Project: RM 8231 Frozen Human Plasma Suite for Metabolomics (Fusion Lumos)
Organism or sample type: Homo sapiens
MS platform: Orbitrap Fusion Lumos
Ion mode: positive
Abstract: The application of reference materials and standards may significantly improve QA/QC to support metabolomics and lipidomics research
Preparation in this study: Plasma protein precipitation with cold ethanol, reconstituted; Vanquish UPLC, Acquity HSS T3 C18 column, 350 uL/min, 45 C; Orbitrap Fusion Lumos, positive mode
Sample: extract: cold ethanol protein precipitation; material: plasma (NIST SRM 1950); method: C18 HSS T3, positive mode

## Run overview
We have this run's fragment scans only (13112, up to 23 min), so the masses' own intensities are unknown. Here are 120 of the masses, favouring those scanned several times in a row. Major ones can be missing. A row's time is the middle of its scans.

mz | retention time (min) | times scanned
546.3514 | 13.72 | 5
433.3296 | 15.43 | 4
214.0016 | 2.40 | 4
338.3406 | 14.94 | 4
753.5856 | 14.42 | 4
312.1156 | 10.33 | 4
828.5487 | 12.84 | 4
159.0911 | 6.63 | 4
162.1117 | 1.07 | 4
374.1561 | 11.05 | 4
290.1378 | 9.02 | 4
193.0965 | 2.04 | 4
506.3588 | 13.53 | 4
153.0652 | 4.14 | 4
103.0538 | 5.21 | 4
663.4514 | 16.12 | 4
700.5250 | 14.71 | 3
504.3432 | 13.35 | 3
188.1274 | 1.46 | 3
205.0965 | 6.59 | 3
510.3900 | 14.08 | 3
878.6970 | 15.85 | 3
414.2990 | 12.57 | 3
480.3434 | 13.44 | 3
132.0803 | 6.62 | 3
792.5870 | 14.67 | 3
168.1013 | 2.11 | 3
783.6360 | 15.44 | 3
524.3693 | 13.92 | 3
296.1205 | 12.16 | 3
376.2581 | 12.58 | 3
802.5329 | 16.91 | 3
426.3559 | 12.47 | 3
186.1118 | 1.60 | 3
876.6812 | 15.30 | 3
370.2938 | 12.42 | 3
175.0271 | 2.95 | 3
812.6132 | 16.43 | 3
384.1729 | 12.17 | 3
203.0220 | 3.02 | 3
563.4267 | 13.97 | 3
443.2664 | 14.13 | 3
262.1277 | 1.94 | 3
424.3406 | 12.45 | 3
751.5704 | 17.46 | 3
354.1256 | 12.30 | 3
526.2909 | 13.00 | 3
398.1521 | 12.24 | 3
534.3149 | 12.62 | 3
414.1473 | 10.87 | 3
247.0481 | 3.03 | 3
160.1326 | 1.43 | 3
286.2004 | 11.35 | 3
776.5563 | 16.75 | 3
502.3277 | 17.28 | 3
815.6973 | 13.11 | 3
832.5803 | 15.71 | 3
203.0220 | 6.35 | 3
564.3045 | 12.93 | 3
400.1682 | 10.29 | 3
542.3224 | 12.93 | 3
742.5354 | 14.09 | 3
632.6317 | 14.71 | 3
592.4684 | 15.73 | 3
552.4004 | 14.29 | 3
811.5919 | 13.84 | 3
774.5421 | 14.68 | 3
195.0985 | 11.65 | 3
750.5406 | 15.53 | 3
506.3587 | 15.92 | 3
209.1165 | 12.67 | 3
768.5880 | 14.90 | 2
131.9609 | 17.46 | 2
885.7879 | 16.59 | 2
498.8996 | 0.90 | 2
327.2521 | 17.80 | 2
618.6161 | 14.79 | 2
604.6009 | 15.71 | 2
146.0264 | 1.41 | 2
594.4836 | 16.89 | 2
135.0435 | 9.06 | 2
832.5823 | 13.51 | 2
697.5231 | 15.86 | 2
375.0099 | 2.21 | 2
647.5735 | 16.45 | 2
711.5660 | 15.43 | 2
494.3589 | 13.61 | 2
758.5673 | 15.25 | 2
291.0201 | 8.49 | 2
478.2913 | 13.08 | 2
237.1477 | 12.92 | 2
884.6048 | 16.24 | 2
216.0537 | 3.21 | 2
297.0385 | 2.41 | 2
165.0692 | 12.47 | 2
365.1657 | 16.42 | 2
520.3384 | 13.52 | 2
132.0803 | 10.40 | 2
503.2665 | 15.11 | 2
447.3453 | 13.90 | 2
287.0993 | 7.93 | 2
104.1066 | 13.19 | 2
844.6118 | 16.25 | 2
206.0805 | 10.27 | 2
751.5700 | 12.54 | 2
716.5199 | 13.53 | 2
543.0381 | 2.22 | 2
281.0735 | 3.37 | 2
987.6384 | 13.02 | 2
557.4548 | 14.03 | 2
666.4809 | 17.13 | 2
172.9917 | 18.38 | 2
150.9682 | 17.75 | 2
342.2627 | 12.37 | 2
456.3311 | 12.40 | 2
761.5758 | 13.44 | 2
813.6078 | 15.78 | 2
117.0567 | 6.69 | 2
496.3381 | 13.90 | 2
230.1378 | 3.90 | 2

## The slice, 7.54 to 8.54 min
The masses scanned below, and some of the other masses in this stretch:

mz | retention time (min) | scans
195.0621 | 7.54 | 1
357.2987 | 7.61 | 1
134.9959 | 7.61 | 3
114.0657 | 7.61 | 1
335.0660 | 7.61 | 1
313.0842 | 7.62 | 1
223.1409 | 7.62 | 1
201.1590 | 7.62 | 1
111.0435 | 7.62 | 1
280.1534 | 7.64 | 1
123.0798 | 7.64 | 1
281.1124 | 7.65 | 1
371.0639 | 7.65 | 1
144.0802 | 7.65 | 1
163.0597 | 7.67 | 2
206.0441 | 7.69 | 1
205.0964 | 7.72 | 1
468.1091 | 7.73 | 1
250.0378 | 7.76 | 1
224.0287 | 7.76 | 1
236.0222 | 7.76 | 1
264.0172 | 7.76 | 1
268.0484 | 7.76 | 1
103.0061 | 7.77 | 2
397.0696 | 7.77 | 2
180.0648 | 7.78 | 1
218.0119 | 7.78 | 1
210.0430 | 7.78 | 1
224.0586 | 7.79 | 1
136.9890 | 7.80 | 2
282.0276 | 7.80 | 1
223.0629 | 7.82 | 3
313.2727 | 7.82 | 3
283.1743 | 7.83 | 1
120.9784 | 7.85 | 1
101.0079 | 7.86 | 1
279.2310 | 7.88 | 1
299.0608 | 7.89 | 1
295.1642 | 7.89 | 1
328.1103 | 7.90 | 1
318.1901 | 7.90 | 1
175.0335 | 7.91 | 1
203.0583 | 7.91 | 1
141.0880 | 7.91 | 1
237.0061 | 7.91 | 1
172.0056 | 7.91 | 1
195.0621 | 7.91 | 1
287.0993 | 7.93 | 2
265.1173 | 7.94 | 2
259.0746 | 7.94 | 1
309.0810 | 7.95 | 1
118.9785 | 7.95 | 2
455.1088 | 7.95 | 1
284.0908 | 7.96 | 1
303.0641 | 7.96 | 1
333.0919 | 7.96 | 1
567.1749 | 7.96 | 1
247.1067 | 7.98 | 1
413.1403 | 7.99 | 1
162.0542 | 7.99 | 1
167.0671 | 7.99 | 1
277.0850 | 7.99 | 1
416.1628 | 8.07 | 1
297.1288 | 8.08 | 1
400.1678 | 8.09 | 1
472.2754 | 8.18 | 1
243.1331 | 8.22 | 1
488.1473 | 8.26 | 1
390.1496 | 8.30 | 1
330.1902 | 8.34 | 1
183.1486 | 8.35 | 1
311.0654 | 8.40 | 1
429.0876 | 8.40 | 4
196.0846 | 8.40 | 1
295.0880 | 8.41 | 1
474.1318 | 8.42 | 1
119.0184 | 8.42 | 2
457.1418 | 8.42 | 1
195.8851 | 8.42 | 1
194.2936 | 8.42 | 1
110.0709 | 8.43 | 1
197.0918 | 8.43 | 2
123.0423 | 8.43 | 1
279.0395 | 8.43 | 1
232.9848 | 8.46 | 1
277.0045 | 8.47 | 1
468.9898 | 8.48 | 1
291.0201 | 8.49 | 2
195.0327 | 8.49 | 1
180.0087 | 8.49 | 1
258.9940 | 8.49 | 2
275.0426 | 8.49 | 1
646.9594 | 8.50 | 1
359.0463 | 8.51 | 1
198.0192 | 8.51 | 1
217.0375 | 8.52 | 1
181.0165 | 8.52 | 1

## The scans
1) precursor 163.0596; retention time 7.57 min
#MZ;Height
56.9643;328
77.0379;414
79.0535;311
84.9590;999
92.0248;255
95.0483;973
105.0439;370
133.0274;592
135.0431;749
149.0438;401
Ion formula probably C6H11O5+.

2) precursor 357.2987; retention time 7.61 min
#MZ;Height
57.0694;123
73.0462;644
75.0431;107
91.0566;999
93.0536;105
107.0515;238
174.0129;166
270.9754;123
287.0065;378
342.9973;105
Ion formula probably C21H41O4+. Some main peaks are unassigned, so the spectrum may be mixed.

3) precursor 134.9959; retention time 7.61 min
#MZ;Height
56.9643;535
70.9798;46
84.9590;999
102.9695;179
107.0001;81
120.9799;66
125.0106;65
Probably not a sample metabolite as such: calcium adduct ion, CaC2H7O4+. (p = 0.78)

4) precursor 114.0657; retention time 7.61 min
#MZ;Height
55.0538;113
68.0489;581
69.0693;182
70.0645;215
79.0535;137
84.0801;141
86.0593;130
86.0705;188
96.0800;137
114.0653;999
C4H8N3O+; most likely C4H7N3O as [M+H]+. No structure assigned.

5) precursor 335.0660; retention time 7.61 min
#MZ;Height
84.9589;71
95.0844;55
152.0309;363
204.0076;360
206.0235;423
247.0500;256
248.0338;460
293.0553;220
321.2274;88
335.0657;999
Likely Acetaminophen mercapturate, CC(=O)Nc1ccc(O)c(SCC(NC(C)=O)C(=O)O)c1 (C13H16N2O5S, [M+Na]+). (p = 0.72).
Chance of each structure for C13H16N2O5S [M+Na]+: Acetaminophen mercapturate, CC(=O)Nc1ccc(O)c(SCC(NC(C)=O)C(=O)O)c1: 0.72; other: 0.28
Assigned peaks: m/z 335.0657 C13H16N2NaO5S+ (precursor); m/z 293.0553 C11H14N2NaO4S+ loss of C2H2O; m/z 248.0338 C10H11NNaO3S+ loss of C3H5NO2; m/z 247.0500 C10H12N2NaO2S+ loss of C3H4O3; m/z 206.0235 C8H9NNaO2S+; m/z 204.0076 C8H7NNaO2S+; m/z 152.0309 C5H7NNaO3+; m/z 95.0844 C7H11+

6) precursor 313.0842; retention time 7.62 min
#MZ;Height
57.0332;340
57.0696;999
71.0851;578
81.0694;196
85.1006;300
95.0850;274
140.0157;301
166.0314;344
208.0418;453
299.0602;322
Elutes with scan 5, and together they fit one molecule, C13H16N2O5S, as [M+Na]+ there and [M+H]+ here. Tentatively Acetaminophen mercapturate, CC(=O)Nc1ccc(O)c(SCC(NC(C)=O)C(=O)O)c1 (C13H16N2O5S, [M+H]+). (p = 0.63). Class: Carboxylic acids and derivatives. This scan alone may not settle the call.
Chance of each structure for C13H16N2O5S [M+H]+: Acetaminophen mercapturate, CC(=O)Nc1ccc(O)c(SCC(NC(C)=O)C(=O)O)c1: 0.63; other: 0.37
Assigned peaks: m/z 208.0418 C10H10NO2S+; m/z 166.0314 C8H8NOS+; m/z 140.0157 C6H6NOS+; m/z 95.0850 C7H11+; m/z 85.1006 C6H13+; m/z 81.0694 C6H9+; m/z 71.0851 C5H11+; m/z 57.0696 C4H9+; m/z 57.0332 C3H5O+

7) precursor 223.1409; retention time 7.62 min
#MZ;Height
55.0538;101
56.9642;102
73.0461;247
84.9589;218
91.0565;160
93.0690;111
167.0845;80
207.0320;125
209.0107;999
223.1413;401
The ion is C10H20N2NaO2+. Another ion of the same compound would help confirm this. Some main peaks are unassigned, so the spectrum may be mixed.

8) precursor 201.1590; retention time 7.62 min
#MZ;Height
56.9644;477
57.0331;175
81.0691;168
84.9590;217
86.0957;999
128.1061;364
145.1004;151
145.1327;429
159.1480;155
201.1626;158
C10H21N2O2+; most likely C10H20N2O2 as [M+H]+. No structure assigned. (p = 0.97). Class: Carboxylic acids and derivatives.
Chance of each structure for C10H20N2O2 [M+H]+: CCC(=O)NCCCCCNC(C)=O (in silico): 0.21; other: 0.79
Assigned peaks: m/z 159.1480 C8H19N2O+ loss of C2H2O; m/z 145.1327 C7H17N2O+ loss of C3H4O; m/z 128.1061 C7H14NO+ loss of C3H7NO; m/z 86.0957 C5H12N+; m/z 81.0691 C6H9+; m/z 57.0331 C3H5O+

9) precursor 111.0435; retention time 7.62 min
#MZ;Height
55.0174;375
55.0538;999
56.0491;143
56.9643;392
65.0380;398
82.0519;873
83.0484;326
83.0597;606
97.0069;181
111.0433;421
C6H7O2+; most likely C6H6O2 as [M+H]+. No structure assigned.

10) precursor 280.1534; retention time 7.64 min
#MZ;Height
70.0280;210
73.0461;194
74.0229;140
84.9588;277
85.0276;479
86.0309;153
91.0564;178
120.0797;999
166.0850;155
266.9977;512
Ion formula probably C15H22NO4+. (p = 0.76).
Assigned peaks: m/z 166.0850 C9H12NO2+; m/z 120.0797 C8H10N+; m/z 85.0276 C4H5O2+; m/z 74.0229 C2H4NO2+; m/z 70.0280 C3H4NO+

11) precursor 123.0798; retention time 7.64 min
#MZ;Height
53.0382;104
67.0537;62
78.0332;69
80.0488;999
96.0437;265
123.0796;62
Ion formula probably C8H11O+. Another ion of the same compound would help confirm this. Some main peaks are unassigned, so the spectrum may be mixed.

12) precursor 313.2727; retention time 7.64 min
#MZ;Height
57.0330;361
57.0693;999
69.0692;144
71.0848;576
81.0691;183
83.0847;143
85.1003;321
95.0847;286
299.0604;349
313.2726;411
A weak lead: MG 16:0, C19H38O4, [M+H-H2O]+. (p = 0.63).
Assigned peaks: m/z 313.2726 C19H37O3+ (precursor); m/z 95.0847 C7H11+; m/z 85.1003 C6H13+; m/z 83.0847 C6H11+; m/z 81.0691 C6H9+; m/z 71.0848 C5H11+; m/z 69.0692 C5H9+; m/z 57.0693 C4H9+; m/z 57.0330 C3H5O+

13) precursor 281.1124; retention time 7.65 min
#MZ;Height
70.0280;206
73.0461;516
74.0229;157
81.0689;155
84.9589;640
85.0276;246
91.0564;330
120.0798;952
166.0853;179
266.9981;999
C13H17N2O5+; most likely C13H16N2O5 as [M+H]+. No structure assigned. Some main peaks are unassigned, so the spectrum may be mixed.

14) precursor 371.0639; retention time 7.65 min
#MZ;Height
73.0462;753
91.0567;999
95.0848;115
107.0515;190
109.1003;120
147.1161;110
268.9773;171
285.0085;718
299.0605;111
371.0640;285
Likely siloxane background ion. (p = 0.95)

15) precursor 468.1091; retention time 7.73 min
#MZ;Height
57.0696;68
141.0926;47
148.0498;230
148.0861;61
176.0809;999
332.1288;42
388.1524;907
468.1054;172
C19H23ClN5O5S+; most likely C19H22ClN5O5S as [M+H]+. No structure assigned. (p = 0.95). Class: Diazinanes.
Chance of each structure for C19H22ClN5O5S [M+H]+: O=c1n(CCCN2CCN(c3ccc(OS(=O)(=O)O)c(Cl)c3)CC2)nc2ccccn12 (in silico): 0.14; O=c1n(CCCN2CCN(c3ccc(Cl)c(OS(=O)(=O)O)c3)CC2)nc2ccccn12 (in silico): 0.08; other: 0.78
Assigned peaks: m/z 468.1054 C19H23ClN5O5S+ (precursor); m/z 176.0809 C9H10N3O+; m/z 148.0861 C8H10N3+; m/z 148.0498 C7H6N3O+; m/z 57.0696 C4H9+

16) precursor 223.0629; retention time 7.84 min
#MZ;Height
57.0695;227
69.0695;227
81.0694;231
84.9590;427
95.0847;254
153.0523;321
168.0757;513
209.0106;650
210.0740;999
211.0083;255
By mass alone: 95.0847 C7H11+, 81.0694 C6H9+, 69.0695 C5H9+, 57.0695 C4H9+.

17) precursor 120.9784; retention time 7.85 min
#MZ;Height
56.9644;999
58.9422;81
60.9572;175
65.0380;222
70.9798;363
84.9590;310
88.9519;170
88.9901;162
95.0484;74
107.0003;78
Mass differences fit CH4O to 88.9519, C2H4O2 to 60.9572.

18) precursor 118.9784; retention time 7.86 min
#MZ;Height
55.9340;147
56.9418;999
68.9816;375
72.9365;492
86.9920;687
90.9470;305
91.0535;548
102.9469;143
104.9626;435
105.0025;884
Probably not a sample metabolite as such: iron adduct ion, FeC2H7O2+. (p = 0.97)

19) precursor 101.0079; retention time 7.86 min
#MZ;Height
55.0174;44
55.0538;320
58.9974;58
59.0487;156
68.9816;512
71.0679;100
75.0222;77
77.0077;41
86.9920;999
Probably not a sample metabolite as such: magnesium adduct ion, MgC2H5O3+. (p = 0.97)

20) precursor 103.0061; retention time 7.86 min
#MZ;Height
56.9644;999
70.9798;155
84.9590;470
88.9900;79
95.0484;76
Likely inorganic or metal-containing ion. (p = 0.80)

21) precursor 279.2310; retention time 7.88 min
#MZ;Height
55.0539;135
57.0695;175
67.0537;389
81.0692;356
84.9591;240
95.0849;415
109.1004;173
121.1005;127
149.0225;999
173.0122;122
The ion is C18H31O2+. (p = 1.00). Class: Fatty Acyls.
Assigned peaks: m/z 121.1005 C9H13+; m/z 109.1004 C8H13+; m/z 95.0849 C7H11+; m/z 81.0692 C6H9+; m/z 67.0537 C5H7+; m/z 57.0695 C4H9+; m/z 55.0539 C4H7+

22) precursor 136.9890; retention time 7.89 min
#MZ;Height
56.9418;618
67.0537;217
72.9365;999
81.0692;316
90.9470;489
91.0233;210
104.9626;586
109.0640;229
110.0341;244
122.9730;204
Probably not a sample metabolite as such: iron adduct ion, FeC2H9O3+. (p = 0.97)

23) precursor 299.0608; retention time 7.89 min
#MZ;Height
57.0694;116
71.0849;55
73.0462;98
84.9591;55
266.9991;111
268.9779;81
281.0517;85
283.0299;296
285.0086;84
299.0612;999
The ion is C10H11N4O7+. May be an in-source fragment.

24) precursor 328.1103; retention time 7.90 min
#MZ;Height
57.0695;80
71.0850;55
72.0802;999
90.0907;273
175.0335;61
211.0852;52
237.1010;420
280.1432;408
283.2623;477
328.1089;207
By mass alone: 90.0907 C4H12NO+, 72.0802 C4H10N+, 71.0850 C5H11+, 57.0695 C4H9+.

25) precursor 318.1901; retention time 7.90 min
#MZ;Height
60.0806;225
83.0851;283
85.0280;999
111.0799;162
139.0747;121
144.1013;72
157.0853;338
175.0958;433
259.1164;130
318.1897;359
A weak lead: CAR 8:1;O2, C15H27NO6, [M+H]+. (p = 0.69).
Assigned peaks: m/z 318.1897 C15H28NO6+ (precursor); m/z 259.1164 C12H19O6+ loss of C3H9N; m/z 175.0958 C8H15O4+; m/z 157.0853 C8H13O3+; m/z 144.1013 C7H14NO2+; m/z 139.0747 C8H11O2+; m/z 111.0799 C7H11O+; m/z 85.0280 C4H5O2+; m/z 83.0851 C6H11+; m/z 60.0806 C3H10N+

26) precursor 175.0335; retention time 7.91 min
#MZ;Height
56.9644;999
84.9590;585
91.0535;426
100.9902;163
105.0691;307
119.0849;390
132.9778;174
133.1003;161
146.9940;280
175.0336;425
Unassigned.

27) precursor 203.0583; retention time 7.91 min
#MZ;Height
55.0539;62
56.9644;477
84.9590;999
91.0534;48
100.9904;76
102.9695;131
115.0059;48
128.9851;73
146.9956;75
Probably not a sample metabolite as such: calcium adduct ion, CaC7H15O4+. (p = 0.65)

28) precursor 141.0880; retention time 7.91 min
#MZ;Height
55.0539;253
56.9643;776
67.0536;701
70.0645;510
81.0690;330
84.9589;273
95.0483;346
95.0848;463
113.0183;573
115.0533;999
By mass alone: 95.0483 C6H7O+, 70.0645 C4H8N+, 67.0536 C5H7+. Often a marker: 70.0645 (proline immonium); isomers are possible.

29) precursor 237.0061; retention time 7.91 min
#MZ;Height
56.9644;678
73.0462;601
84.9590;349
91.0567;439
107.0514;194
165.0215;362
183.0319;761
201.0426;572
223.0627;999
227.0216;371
Probably not a sample metabolite as such: calcium adduct ion, CaC9H9O5+. (p = 0.79)

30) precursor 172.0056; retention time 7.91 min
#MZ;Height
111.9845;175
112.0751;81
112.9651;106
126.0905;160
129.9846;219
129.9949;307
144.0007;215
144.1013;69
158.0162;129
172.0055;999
Mass differences fit C2H2O to 129.9949, C2H4O2 to 111.9845.

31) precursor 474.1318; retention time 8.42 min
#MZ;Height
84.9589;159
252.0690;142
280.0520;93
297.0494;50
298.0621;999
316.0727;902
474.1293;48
Ranked ion formulas (unconfirmed): C22H24N3O7S+, score 0.38.

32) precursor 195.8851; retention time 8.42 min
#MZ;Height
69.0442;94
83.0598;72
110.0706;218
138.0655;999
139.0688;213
No annotation.

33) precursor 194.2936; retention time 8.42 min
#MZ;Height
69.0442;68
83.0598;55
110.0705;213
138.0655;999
No confident match or formula.

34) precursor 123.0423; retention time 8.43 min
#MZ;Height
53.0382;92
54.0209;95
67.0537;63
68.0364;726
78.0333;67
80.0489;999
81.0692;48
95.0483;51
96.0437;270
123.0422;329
By mass alone: 95.0483 C6H7O+, 78.0333 C5H4N+, 67.0537 C5H7+, 53.0382 C4H5+.

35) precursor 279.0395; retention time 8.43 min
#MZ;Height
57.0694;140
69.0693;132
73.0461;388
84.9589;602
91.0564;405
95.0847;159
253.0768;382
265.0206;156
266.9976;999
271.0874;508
By mass alone: 69.0693 C5H9+, 57.0694 C4H9+.

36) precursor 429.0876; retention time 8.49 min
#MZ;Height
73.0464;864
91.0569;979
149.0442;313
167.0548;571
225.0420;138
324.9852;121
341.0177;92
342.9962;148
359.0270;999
Likely siloxane background ion. (p = 0.95)

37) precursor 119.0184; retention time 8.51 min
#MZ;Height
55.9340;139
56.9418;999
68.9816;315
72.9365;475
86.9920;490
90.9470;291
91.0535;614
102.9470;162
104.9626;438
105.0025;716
Likely inorganic or metal-containing ion. (p = 0.80)

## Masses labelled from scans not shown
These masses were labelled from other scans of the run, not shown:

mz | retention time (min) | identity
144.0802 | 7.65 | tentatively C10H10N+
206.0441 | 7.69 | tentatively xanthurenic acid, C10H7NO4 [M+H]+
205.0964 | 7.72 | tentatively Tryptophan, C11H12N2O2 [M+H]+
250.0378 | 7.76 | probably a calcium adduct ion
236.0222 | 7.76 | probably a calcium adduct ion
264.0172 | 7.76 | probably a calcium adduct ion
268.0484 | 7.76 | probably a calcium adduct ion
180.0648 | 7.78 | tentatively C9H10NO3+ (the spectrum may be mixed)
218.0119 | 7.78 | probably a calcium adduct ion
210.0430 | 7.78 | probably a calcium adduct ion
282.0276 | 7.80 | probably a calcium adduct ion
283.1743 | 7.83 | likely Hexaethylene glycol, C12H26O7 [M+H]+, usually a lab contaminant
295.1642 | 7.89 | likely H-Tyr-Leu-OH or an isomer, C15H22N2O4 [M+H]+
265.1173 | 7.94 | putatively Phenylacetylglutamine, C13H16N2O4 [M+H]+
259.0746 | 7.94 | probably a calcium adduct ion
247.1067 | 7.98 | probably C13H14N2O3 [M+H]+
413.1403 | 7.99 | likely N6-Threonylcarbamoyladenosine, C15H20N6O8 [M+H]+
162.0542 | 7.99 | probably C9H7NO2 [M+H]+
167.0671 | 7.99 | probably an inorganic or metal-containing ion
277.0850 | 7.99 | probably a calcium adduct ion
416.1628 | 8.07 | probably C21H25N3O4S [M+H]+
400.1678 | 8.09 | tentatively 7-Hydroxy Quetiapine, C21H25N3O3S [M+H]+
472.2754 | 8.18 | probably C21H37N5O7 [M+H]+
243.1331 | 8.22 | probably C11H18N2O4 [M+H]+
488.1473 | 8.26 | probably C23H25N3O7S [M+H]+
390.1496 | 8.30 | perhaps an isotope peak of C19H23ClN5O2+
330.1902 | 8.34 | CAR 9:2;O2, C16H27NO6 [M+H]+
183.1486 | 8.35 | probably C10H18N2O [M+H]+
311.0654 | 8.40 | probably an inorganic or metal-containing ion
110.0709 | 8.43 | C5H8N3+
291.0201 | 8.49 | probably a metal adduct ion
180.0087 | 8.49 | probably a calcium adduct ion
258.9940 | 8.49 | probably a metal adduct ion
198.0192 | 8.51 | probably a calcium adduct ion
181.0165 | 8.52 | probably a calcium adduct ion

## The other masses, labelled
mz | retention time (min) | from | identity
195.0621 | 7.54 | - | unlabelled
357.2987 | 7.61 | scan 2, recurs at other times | tentatively C21H41O4+ (the spectrum may be mixed) (perhaps background, or a peak's tail)
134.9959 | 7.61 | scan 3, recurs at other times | probably a calcium adduct ion (perhaps background, or a peak's tail)
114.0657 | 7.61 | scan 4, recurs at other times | probably C4H7N3O [M+H]+ (perhaps background, or a peak's tail)
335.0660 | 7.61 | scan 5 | likely Acetaminophen mercapturate, C13H16N2O5S [M+Na]+
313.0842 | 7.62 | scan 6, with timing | probably [M+H]+ of the molecule that gives 335.0660 (likely Acetaminophen mercapturate)
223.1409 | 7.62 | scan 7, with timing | probably [M+Na]+ of the molecule that gives 201.1590 (C10H20N2O2)
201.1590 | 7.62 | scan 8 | probably C10H20N2O2 [M+H]+
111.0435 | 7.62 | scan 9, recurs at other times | probably C6H6O2 [M+H]+ (perhaps background, or a peak's tail)
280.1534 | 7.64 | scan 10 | tentatively C15H22NO4+
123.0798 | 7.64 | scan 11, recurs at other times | tentatively C8H11O+ (the spectrum may be mixed) (perhaps background, or a peak's tail)
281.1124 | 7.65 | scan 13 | probably C13H16N2O5 [M+H]+ (the spectrum may be mixed)
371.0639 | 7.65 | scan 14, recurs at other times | probably a siloxane background ion (perhaps background, or a peak's tail)
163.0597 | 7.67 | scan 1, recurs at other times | tentatively C6H11O5+ (perhaps background, or a peak's tail)
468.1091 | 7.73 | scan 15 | probably C19H22ClN5O5S [M+H]+
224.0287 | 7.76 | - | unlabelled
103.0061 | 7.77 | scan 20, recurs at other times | probably an inorganic or metal-containing ion (perhaps background, or a peak's tail)
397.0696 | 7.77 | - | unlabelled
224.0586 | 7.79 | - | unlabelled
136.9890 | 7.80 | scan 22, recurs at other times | probably an iron adduct ion (perhaps background, or a peak's tail)
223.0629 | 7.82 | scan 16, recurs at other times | unlabelled (perhaps background, or a peak's tail)
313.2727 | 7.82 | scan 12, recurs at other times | tentatively MG 16:0, C19H38O4 [M+H-H2O]+ (perhaps background, or a peak's tail)
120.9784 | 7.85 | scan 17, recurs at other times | unlabelled (perhaps background, or a peak's tail)
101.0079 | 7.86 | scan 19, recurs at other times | probably a magnesium adduct ion (perhaps background, or a peak's tail)
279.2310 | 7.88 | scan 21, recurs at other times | C18H31O2+ (perhaps background, or a peak's tail)
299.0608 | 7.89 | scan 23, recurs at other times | probably C10H11N4O7+ (perhaps background, or a peak's tail)
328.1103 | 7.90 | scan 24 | unlabelled
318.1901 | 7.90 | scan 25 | tentatively CAR 8:1;O2, C15H27NO6 [M+H]+
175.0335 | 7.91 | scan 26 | unlabelled
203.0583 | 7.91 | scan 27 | probably a calcium adduct ion
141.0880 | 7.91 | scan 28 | unlabelled
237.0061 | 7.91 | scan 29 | probably a calcium adduct ion
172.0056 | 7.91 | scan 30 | unlabelled
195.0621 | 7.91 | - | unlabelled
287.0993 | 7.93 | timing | probably [M+Na]+ of the molecule that gives 265.1173 (putatively Phenylacetylglutamine)
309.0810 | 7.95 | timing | probably [M+2Na-H]+ of the molecule that gives 265.1173 (putatively Phenylacetylglutamine)
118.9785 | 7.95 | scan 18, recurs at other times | probably an iron adduct ion (perhaps background, or a peak's tail)
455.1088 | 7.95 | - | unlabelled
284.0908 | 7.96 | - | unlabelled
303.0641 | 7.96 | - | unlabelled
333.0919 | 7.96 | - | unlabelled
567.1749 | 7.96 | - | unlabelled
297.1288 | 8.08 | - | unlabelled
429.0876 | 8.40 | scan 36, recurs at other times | probably a siloxane background ion (perhaps background, or a peak's tail)
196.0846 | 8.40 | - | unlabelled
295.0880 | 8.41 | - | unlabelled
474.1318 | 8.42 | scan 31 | unlabelled
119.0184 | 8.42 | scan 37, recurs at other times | probably an inorganic or metal-containing ion (perhaps background, or a peak's tail)
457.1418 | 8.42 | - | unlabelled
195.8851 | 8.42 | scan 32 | unlabelled
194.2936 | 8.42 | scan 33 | unlabelled
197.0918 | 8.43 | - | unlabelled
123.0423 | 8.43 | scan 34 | unlabelled
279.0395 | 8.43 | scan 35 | unlabelled
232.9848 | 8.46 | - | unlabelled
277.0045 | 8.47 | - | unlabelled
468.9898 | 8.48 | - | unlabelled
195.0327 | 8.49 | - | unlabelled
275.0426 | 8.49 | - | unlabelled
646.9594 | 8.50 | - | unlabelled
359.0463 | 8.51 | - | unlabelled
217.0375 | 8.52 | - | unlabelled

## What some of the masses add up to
- At 7.61 min, 2 masses probably come from one molecule, likely Acetaminophen mercapturate (C13H16N2O5S): 335.0660 [M+Na]+ and 313.0842 [M+H]+.
- At 7.62 min, 2 masses probably come from one molecule, C10H20N2O2: 201.1590 [M+H]+ and 223.1409 [M+Na]+.
- At 7.94 min, 3 masses probably come from one molecule, putatively Phenylacetylglutamine (C13H16N2O4): 265.1173 [M+H]+, 287.0993 [M+Na]+ and 309.0810 [M+2Na-H]+.